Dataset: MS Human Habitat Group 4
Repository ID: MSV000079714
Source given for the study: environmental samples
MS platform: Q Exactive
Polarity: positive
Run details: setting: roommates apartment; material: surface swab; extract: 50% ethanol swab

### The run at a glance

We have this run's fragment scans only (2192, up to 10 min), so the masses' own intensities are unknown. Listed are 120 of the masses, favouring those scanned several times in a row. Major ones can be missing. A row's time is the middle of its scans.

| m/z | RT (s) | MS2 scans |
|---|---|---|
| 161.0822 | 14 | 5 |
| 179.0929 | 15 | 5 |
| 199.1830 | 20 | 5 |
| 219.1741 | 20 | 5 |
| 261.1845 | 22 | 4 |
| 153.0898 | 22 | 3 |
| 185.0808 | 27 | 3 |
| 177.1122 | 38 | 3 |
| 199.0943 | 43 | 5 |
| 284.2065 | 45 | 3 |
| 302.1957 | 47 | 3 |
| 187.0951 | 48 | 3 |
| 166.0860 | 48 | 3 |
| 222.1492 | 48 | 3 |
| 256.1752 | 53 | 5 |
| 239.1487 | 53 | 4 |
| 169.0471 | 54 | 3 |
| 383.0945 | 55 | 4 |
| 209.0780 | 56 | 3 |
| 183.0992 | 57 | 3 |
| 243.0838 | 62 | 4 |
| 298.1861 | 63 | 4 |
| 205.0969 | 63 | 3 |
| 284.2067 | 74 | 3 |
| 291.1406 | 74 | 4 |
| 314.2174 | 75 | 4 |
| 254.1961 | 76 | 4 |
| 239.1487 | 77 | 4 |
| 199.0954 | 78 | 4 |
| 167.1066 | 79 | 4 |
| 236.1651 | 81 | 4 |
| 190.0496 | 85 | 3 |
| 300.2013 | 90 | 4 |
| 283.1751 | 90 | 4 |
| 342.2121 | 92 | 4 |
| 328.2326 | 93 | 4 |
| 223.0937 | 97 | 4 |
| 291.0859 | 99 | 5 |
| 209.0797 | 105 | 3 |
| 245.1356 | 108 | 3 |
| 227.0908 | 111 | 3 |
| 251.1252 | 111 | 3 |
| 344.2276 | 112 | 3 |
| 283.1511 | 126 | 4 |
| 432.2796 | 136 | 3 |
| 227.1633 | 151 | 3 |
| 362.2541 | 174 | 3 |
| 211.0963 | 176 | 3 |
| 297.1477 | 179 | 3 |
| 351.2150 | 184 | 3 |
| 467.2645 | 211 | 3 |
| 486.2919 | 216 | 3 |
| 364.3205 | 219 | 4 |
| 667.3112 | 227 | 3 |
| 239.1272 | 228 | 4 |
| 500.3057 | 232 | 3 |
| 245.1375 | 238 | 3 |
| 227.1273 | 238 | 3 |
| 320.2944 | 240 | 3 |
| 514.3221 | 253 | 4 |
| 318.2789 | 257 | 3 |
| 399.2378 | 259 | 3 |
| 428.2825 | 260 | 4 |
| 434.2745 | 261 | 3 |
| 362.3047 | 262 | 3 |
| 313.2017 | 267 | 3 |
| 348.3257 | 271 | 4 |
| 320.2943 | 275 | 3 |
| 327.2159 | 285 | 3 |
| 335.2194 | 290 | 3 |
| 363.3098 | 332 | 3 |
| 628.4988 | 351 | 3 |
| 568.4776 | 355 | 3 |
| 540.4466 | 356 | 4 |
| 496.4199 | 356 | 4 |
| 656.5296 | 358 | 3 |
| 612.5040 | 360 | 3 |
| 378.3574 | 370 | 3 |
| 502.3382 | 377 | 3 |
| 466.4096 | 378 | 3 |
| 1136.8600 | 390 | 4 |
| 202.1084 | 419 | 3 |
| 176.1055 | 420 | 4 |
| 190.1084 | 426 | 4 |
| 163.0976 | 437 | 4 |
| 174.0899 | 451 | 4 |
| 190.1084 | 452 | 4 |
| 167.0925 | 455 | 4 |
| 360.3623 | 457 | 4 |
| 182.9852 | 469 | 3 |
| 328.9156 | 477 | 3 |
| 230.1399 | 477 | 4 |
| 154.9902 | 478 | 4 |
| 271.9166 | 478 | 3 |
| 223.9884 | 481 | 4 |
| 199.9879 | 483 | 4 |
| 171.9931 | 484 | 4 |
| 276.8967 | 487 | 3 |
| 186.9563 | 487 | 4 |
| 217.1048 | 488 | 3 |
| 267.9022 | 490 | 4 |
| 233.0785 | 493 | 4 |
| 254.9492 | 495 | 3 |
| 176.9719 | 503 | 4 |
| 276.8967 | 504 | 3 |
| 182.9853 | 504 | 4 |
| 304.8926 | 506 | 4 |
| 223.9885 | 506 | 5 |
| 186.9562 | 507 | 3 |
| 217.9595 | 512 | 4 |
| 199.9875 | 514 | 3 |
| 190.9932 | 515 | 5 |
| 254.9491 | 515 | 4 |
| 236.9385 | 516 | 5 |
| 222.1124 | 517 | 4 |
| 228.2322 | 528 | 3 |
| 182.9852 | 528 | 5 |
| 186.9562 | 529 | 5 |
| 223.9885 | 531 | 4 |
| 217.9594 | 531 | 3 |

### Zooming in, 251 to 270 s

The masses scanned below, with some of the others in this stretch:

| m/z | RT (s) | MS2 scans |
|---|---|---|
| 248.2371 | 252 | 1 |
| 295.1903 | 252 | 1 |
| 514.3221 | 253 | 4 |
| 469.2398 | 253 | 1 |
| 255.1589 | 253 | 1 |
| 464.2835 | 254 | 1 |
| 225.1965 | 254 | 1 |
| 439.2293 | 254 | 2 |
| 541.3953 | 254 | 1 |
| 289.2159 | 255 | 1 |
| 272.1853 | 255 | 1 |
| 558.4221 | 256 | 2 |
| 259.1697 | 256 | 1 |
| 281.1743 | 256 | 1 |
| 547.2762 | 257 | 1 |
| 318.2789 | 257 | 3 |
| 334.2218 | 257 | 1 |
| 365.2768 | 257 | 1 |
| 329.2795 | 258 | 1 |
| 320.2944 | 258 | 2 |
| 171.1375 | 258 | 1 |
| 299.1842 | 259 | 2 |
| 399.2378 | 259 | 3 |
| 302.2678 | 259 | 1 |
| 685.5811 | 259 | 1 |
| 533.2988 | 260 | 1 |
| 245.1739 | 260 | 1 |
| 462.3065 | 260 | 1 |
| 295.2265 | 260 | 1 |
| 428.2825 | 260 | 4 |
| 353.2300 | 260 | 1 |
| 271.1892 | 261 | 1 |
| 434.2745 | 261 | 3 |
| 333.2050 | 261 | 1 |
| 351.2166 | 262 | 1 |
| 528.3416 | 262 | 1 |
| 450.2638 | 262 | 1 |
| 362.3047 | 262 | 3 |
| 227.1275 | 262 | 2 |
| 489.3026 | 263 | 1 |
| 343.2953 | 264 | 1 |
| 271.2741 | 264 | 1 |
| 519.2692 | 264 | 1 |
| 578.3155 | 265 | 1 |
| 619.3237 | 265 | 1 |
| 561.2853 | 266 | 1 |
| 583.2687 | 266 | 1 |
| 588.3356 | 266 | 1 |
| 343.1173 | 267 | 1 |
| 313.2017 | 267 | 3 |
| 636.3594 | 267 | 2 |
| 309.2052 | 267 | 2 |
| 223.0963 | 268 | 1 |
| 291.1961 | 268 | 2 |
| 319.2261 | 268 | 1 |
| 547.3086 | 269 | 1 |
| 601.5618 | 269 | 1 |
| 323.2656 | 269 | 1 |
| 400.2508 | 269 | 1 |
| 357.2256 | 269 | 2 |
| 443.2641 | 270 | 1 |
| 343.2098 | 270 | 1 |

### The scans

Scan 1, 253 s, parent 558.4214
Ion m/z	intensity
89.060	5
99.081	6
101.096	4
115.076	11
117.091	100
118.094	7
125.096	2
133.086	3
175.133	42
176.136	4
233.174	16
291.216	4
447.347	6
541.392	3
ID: [M+NH4]+ of C27H56O10; best candidate, uncertain: PPG (9), CC(O)COC(C)COC(C)COC(C)COC(C)COC(C)COC(C)COC(C)COC(C)CO. Class: Organooxygen compounds.
Ranked candidates for C27H56O10 [M+NH4]+: PPG (9), CC(O)COC(C)COC(C)COC(C)COC(C)COC(C)COC(C)COC(C)COC(C)CO: 66% | none of these: 34%
Peak assignments: 89.060 C4H9O2+ | 99.081 C6H11O+ | 115.076 C6H11O2+ | 117.091 C6H13O2+ | 175.133 C9H19O3+ | 233.174 C12H25O4+

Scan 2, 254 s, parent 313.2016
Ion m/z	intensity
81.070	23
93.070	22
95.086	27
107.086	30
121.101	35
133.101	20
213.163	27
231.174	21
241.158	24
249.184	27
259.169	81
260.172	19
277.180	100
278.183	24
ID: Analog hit: FA 18:2;O3 | [M+H-H2O]+ | delta +1.9793 | +O -CH2. Ion formula C17H29O5+. Treat the relationship as a lead only.
Peak assignments: 81.070 C6H9+ | 93.070 C7H9+ | 95.086 C7H11+ | 107.086 C8H11+ | 121.101 C9H13+ | 231.174 C16H23O+ | 241.158 C17H21O+ | 259.169 C17H23O2+ (3 H2O lost) | 277.180 C17H25O3+ (2 H2O lost)

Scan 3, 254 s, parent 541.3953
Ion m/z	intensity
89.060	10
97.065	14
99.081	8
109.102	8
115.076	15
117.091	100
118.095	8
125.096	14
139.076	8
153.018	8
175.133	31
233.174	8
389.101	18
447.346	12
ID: Appears at about the same time as scan 1, and together they fit one molecule, C27H56O10, as [M+NH4]+ there and [M+H]+ here. Tentatively PPG (9), CC(O)COC(C)COC(C)COC(C)COC(C)COC(C)COC(C)COC(C)COC(C)CO or a related isomer (C27H56O10, [M+H]+).
Ranked candidates for C27H56O10 [M+H]+: PPG (9), CC(O)COC(C)COC(C)COC(C)COC(C)COC(C)COC(C)COC(C)COC(C)CO: 32% | none of these: 68%
Peak assignments: 89.060 C4H9O2+ | 97.065 C6H9O+ | 99.081 C6H11O+ | 109.102 C8H13+ | 115.076 C6H11O2+ | 117.091 C6H13O2+ | 125.096 C8H13O+ | 139.076 C8H11O2+ | 153.018 C7H5O4+ | 175.133 C9H19O3+ | 233.174 C12H25O4+

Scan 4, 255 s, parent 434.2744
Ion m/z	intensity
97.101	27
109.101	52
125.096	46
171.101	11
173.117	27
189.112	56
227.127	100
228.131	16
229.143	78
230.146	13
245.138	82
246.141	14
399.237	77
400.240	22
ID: C21H40NO8+; most likely C21H36O8 as [M+NH4]+. No structure assigned.
Peak assignments: 97.101 C7H13+ | 109.101 C8H13+ | 125.096 C8H13O+ | 171.101 C9H15O3+ | 173.117 C9H17O3+ | 189.112 C9H17O4+ | 227.127 C12H19O4+ | 229.143 C12H21O4+ | 245.138 C12H21O5+ | 399.237 C21H35O7+ (H2O + NH3 lost)

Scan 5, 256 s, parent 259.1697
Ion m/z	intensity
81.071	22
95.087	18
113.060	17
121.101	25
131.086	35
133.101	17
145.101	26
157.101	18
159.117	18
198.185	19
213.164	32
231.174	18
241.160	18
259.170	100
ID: Ion formula C17H23O2+; adduct and structure open.

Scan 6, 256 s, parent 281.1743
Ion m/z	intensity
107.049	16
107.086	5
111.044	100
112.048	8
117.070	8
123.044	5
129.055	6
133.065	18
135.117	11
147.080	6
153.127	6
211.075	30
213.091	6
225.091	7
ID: C16H25O4+; most likely C16H24O4 as [M+H]+. No structure assigned.
Ranked candidates for C16H24O4 [M+H]+: CC1CCCC=CC2CC(O)CC2C(O)C=CC(=O)O1: 14% | 10-(4-hydroxyphenoxy)decanoic acid, O=C(O)CCCCCCCCCOc1ccc(O)cc1: 4% | none of these: 82%
Peak assignments: 107.049 C7H7O+ | 107.086 C8H11+ | 111.044 C6H7O2+ | 117.070 C9H9+ | 123.044 C7H7O2+ | 129.055 C6H9O3+ | 133.065 C9H9O+ | 135.117 C10H15+ | 147.080 C10H11O+ | 153.127 C10H17O+

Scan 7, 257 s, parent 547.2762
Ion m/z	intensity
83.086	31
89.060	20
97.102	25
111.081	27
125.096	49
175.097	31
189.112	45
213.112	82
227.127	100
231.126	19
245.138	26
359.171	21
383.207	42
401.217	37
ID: Ranked ion formulas (unconfirmed): C26H43O12+ 0.26. Low-mass fragments fit 125.096 C8H13O+, 111.081 C7H11O+, 97.102 C7H13+, 89.060 C4H9O2+, 83.086 C6H11+. Commonly read as 89.060 (polyethylene glycol unit), though other structures fit.

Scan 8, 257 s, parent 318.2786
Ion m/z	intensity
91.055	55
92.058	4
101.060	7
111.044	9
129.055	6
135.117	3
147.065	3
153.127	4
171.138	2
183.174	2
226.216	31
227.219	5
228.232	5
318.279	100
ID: C21H36NO+; most likely C21H36NO as [M]+. No structure assigned.
Ranked candidates for C21H36NO [M]+: CC(=O)CCCCCCCCCC[N+](C)(C)Cc1ccccc1 (in silico): 21% | none of these: 79%
Peak assignments: 91.055 C7H7+ | 135.117 C10H15+ | 153.127 C10H17O+ | 183.174 C12H23O+ | 226.216 C14H28NO+ (C7H8 lost) | 228.232 C14H30NO+ (C7H6 lost) | 318.279 precursor

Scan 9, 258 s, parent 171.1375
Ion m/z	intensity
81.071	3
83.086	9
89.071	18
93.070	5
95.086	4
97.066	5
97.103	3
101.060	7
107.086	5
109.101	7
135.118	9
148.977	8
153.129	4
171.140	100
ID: Low-mass fragments fit 109.101 C8H13+, 101.060 C5H9O2+, 95.086 C7H11+, 83.086 C6H11+.

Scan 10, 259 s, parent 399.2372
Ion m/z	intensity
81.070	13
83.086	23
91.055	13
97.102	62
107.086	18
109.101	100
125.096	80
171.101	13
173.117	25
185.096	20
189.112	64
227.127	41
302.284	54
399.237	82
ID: Appears at about the same time as scan 4, and the two masses fit one molecule, C21H36O8, as [M+NH4]+ there and [M+H-H2O]+ here. So this ion is probably C21H35O7+.
Peak assignments: 81.070 C6H9+ | 83.086 C6H11+ | 91.055 C7H7+ | 97.102 C7H13+ | 107.086 C8H11+ | 109.101 C8H13+ | 125.096 C8H13O+ | 171.101 C9H15O3+ | 173.117 C9H17O3+ | 185.096 C13H13O+ | 189.112 C9H17O4+ | 227.127 C12H19O4+ | 399.237 precursor

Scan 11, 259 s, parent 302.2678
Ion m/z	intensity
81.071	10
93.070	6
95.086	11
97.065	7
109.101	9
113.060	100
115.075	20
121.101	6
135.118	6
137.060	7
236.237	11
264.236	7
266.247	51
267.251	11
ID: C17H36NO3+; most likely C17H35NO3 as [M+H]+. No structure assigned.
Peak assignments: 93.070 C7H9+ | 95.086 C7H11+ | 97.065 C6H9O+ | 109.101 C8H13+ | 113.060 C6H9O2+ | 115.075 C6H11O2+ | 121.101 C9H13+ | 236.237 C16H30N+ | 266.247 C17H32NO+ (2 H2O lost)

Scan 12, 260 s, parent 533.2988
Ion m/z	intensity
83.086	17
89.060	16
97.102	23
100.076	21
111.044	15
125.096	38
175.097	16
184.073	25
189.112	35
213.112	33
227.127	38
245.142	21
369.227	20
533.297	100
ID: Low-mass fragments fit 125.096 C8H13O+, 111.044 C6H7O2+, 100.076 C5H10NO+, 97.102 C7H13+, 89.060 C4H9O2+, 83.086 C6H11+. Commonly read as 89.060 (polyethylene glycol unit), though other structures fit.

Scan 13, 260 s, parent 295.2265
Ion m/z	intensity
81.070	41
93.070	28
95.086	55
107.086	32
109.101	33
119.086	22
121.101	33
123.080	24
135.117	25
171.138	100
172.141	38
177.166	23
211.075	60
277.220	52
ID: C18H31O3+; most likely C18H30O3 as [M+H]+. No structure assigned.
Peak assignments: 81.070 C6H9+ | 93.070 C7H9+ | 95.086 C7H11+ | 107.086 C8H11+ | 109.101 C8H13+ | 119.086 C9H11+ | 121.101 C9H13+ | 123.080 C8H11O+ | 135.117 C10H15+ | 171.138 C10H19O2+

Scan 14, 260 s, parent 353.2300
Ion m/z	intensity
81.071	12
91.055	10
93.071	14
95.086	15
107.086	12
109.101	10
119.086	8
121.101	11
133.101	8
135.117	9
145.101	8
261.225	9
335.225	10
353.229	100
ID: Low-mass fragments fit 145.101 C11H13+, 135.117 C10H15+, 121.101 C9H13+, 119.086 C9H11+, 109.101 C8H13+, 107.086 C8H11+, 95.086 C7H11+, 91.055 C7H7+. Commonly read as 91.055 (benzyl or tropylium), though other structures fit.

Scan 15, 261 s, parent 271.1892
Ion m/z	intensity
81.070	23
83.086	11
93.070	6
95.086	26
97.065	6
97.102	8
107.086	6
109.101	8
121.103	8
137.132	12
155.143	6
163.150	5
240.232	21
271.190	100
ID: C15H27O4+; most likely C15H26O4 as [M+H]+. No structure assigned.
Ranked candidates for C15H26O4 [M+H]+: Ethylene brassylate, O=C1CCCCCCCCCCCC(=O)OCCO1: 42% | methyl 12-acetyloxydodec-10-enoate, COC(=O)CCCCCCCCC=CCOC(C)=O: 9% | none of these: 49%
Peak assignments: 81.070 C6H9+ | 83.086 C6H11+ | 93.070 C7H9+ | 95.086 C7H11+ | 97.065 C6H9O+ | 97.102 C7H13+ | 107.086 C8H11+ | 109.101 C8H13+ | 137.132 C10H17+ | 155.143 C10H19O+ | 271.190 precursor

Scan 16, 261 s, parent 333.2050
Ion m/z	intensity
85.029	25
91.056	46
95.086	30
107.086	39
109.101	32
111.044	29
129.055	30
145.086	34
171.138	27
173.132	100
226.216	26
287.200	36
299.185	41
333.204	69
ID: Mass differences fit CH2O2 to 287.200. Low-mass fragments fit 173.132 C13H17+, 145.086 C7H13O3+, 129.055 C6H9O3+, 111.044 C6H7O2+, 109.101 C8H13+, 107.086 C8H11+, 95.086 C7H11+, 85.029 C4H5O2+.

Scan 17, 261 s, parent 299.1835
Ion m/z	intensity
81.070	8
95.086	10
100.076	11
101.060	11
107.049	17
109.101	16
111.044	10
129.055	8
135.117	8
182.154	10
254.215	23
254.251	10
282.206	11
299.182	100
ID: Low-mass fragments fit 135.117 C10H15+, 129.055 C6H9O3+, 109.101 C8H13+, 101.060 C5H9O2+, 100.076 C5H10NO+, 95.086 C7H11+, 81.070 C6H9+.

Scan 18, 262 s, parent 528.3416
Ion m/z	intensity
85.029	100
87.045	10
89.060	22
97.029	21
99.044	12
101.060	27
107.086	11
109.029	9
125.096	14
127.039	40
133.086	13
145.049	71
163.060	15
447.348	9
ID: Ranked ion formulas (unconfirmed): C26H52NNaO6P+ 0.27. Low-mass fragments fit 127.039 C6H7O3+, 125.096 C8H13O+, 109.029 C6H5O2+, 107.086 C8H11+, 101.060 C5H9O2+, 99.044 C5H7O2+, 97.029 C5H5O2+, 89.060 C4H9O2+, 87.045 C4H7O2+, 85.029 C4H5O2+. Commonly read as 89.060 (polyethylene glycol unit), though other structures fit.

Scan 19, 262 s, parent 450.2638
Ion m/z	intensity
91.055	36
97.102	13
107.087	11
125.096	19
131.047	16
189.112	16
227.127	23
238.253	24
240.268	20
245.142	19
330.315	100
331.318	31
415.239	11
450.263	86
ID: Low-mass fragments fit 125.096 C8H13O+, 97.102 C7H13+, 91.055 C7H7+. Commonly read as 91.055 (benzyl or tropylium), though other structures fit.

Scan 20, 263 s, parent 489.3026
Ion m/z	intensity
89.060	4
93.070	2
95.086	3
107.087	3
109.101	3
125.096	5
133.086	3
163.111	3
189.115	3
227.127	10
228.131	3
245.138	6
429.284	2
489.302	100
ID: Mass differences fit C2H4O2 to 429.284. Low-mass fragments fit 125.096 C8H13O+, 109.101 C8H13+, 95.086 C7H11+, 93.070 C7H9+, 89.060 C4H9O2+. Commonly read as 89.060 (polyethylene glycol unit), though other structures fit.

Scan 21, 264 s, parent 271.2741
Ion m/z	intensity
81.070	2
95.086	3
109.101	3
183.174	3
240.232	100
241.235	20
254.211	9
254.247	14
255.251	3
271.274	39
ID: Tentatively N-[3-(methylamino)propyl]dodecanamide, CCCCCCCCCCCC(=O)NCCCNC or a related isomer (C16H34N2O, [M+H]+).
Peak assignments: 240.232 C15H30NO+ (CH5N lost) | 254.247 C16H32NO+ (NH3 lost) | 271.274 precursor

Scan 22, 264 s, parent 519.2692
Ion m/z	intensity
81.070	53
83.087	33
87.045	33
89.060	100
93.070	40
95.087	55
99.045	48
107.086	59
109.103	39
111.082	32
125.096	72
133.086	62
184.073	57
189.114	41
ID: Low-mass fragments fit 125.096 C8H13O+, 107.086 C8H11+, 93.070 C7H9+, 89.060 C4H9O2+, 81.070 C6H9+. Commonly read as 89.060 (polyethylene glycol unit), though other structures fit.

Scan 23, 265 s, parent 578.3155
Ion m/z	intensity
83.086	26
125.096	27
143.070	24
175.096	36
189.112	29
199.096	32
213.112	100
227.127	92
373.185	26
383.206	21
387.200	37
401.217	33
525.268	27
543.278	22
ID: Ion formula probably C27H48NO12+.
Peak assignments: 83.086 C6H11+ | 125.096 C8H13O+ | 143.070 C7H11O3+ | 175.096 C8H15O4+ | 189.112 C9H17O4+ | 199.096 C10H15O4+ | 213.112 C11H17O4+ | 227.127 C12H19O4+ | 373.185 C18H29O8+ | 383.206 C20H31O7+ | 387.200 C19H31O8+ | 401.217 C20H33O8+ | 525.268 C27H41O10+ (2 H2O + NH3 lost)

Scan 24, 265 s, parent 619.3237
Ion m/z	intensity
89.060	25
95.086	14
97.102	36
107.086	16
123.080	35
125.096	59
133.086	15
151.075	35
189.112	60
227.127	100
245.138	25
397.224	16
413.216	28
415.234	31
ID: Ion formula probably C32H47N2O10+. The call may need more than this one scan.
Ranked candidates for C16H23NO5 [2M+H]+: COC(=O)C1(C(O)C2C=CCCC2)NC(=O)C2CCOC21C: 27% | CN1C(=O)C(CCO)C2(C)OC(=O)C12C(O)C1C=CCCC1: 3% | none of these: 70%
Peak assignments: 89.060 C4H9O2+ | 95.086 C7H11+ | 97.102 C7H13+ | 107.086 C8H11+ | 123.080 C8H11O+ | 125.096 C8H13O+ | 151.075 C9H11O2+ | 189.112 C9H17O4+ | 227.127 C12H19O4+ | 245.138 C12H21O5+ | 397.224 C21H33O7+ | 413.216 C21H33O8+ | 415.234 C21H35O8+

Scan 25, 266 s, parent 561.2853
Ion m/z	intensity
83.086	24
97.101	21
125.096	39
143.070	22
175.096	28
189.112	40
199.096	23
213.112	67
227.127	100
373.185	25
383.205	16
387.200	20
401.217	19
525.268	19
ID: Low-mass fragments fit 143.070 C7H11O3+, 125.096 C8H13O+, 97.101 C7H13+, 83.086 C6H11+.

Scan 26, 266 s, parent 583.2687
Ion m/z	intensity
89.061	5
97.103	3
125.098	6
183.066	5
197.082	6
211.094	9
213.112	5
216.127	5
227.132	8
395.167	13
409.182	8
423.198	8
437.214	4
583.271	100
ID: Ion formula probably C27H44NaO12+.

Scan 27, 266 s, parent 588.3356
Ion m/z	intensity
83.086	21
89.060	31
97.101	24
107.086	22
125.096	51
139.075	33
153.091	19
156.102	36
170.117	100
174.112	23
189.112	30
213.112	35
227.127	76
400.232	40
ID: Ion formula probably C29H50NO11+.
Peak assignments: 83.086 C6H11+ | 89.060 C4H9O2+ | 97.101 C7H13+ | 107.086 C8H11+ | 125.096 C8H13O+ | 139.075 C8H11O2+ | 153.091 C9H13O2+ | 156.102 C8H14NO2+ | 170.117 C9H16NO2+ | 174.112 C8H16NO3+ | 189.112 C9H17O4+ | 213.112 C11H17O4+ | 227.127 C12H19O4+ | 400.232 C20H34NO7+

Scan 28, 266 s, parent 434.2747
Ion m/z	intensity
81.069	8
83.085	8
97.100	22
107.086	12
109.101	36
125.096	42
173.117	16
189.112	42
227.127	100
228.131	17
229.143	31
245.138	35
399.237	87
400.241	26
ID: C21H40NO8+; most likely C21H36O8 as [M+NH4]+. No structure assigned.
Peak assignments: 81.069 C6H9+ | 83.085 C6H11+ | 97.100 C7H13+ | 107.086 C8H11+ | 109.101 C8H13+ | 125.096 C8H13O+ | 173.117 C9H17O3+ | 189.112 C9H17O4+ | 227.127 C12H19O4+ | 229.143 C12H21O4+ | 245.138 C12H21O5+ | 399.237 C21H35O7+ (H2O + NH3 lost)

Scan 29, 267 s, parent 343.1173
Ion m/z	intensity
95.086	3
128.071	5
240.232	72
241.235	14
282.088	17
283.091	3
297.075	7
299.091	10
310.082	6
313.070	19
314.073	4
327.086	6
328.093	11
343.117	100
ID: Ion formula C19H19O6+; adduct and structure open. This scan alone may not settle the call.

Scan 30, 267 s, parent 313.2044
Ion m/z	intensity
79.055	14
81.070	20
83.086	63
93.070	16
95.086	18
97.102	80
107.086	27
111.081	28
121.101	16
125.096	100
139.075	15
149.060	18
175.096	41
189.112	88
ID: Low-mass fragments fit 125.096 C8H13O+, 121.101 C9H13+, 111.081 C7H11O+, 107.086 C8H11+, 97.102 C7H13+, 95.086 C7H11+, 93.070 C7H9+, 83.086 C6H11+, 81.070 C6H9+, 79.055 C6H7+.

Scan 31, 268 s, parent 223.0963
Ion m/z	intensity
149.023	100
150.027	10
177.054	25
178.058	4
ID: [M+H]+ of C12H14O4, probably Diethyl phthalate, CCOC(=O)c1ccccc1C(=O)OCC. This scan alone may not settle the call.
Ranked candidates for C12H14O4 [M+H]+: Diethyl phthalate, CCOC(=O)c1ccccc1C(=O)OCC: 80% | none of these: 20%
Peak assignments: 149.023 C8H5O3+ (C4H10O lost) | 177.054 C10H9O3+ (C2H6O lost)

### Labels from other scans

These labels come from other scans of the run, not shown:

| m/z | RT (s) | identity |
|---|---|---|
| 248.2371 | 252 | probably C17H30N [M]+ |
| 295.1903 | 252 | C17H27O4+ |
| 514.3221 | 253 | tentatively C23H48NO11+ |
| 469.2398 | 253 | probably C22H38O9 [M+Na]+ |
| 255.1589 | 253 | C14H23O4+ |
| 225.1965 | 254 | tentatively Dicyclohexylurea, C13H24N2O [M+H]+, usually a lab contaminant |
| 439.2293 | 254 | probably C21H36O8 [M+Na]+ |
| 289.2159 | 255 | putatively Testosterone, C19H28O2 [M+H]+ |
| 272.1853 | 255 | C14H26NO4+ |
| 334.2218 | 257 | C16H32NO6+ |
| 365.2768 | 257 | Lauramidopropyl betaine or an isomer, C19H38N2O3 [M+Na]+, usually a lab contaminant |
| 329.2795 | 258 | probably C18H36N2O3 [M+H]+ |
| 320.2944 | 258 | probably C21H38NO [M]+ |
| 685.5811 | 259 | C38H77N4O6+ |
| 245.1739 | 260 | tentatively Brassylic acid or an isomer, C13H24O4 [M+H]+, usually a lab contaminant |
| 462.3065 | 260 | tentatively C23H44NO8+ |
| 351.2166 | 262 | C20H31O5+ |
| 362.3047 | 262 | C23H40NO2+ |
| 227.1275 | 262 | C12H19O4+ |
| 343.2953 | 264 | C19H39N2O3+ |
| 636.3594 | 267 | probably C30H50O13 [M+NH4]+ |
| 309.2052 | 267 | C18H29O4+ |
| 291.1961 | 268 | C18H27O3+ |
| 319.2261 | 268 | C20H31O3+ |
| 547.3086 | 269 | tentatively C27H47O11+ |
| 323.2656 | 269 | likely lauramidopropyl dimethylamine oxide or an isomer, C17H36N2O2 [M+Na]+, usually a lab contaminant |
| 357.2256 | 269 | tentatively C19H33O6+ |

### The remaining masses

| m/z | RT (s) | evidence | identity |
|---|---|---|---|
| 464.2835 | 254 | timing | probably [M+NH4]+ of the molecule that gives 469.2398 (C22H38O9) |
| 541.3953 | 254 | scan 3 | tentatively PPG (9) or an isomer, C27H56O10 [M+H]+, usually a lab contaminant |
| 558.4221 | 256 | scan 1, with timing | probably [M+NH4]+ of the molecule that gives 541.3953 (tentatively PPG (9) or an isomer), usually a lab contaminant |
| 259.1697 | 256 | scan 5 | probably C17H23O2+ |
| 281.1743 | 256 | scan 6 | probably C16H24O4 [M+H]+ |
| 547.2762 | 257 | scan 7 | unknown |
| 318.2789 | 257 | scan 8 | probably C21H36NO [M]+ |
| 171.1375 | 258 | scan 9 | unknown |
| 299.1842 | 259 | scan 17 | unknown |
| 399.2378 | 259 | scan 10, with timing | probably [M+H-H2O]+ of the molecule that gives 434.2745 (C21H36O8) |
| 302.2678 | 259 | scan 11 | probably C17H35NO3 [M+H]+ |
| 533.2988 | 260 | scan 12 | unknown |
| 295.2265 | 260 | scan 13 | probably C18H30O3 [M+H]+ |
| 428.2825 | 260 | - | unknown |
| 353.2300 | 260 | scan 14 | unknown |
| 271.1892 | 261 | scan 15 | probably C15H26O4 [M+H]+ |
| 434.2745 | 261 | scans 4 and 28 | probably C21H36O8 [M+NH4]+ |
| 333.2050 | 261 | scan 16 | unknown |
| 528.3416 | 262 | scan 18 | unknown |
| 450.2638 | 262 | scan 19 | unknown |
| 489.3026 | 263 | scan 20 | unknown |
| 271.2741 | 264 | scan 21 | tentatively N-[3-(methylamino)propyl]dodecanamide or an isomer, C16H34N2O [M+H]+, usually a lab contaminant |
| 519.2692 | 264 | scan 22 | unknown |
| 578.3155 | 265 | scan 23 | tentatively C27H48NO12+ |
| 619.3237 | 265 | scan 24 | tentatively C32H47N2O10+ |
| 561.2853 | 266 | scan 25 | unknown |
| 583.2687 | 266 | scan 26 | tentatively C27H44NaO12+ |
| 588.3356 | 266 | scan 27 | tentatively C29H50NO11+ |
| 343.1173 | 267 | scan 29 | probably C19H19O6+ |
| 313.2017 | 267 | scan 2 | C17H29O5+ |
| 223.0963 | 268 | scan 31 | likely Diethyl phthalate, C12H14O4 [M+H]+, usually a lab contaminant |
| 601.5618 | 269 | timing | probably [2M+H]+ of the molecule that gives 323.2656 (likely lauramidopropyl dimethylamine oxide or an isomer), usually a lab contaminant |
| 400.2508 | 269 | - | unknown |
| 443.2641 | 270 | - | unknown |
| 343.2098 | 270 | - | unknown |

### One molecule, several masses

- At 253 s, 2 masses probably come from one molecule, C22H38O9: 469.2398 [M+Na]+ and 464.2835 [M+NH4]+.
- At 254 s, 2 masses probably come from one molecule, tentatively PPG (9) or an isomer (C27H56O10), usually a lab contaminant: 541.3953 [M+H]+ and 558.4221 [M+NH4]+.
- At 261 s, 2 masses probably come from one molecule, C21H36O8: 434.2745 [M+NH4]+ and 399.2378 [M+H-H2O]+.
- At 269 s, 2 masses probably come from one molecule, likely lauramidopropyl dimethylamine oxide or an isomer (C17H36N2O2), usually a lab contaminant: 323.2656 [M+Na]+ and 601.5618 [2M+H]+.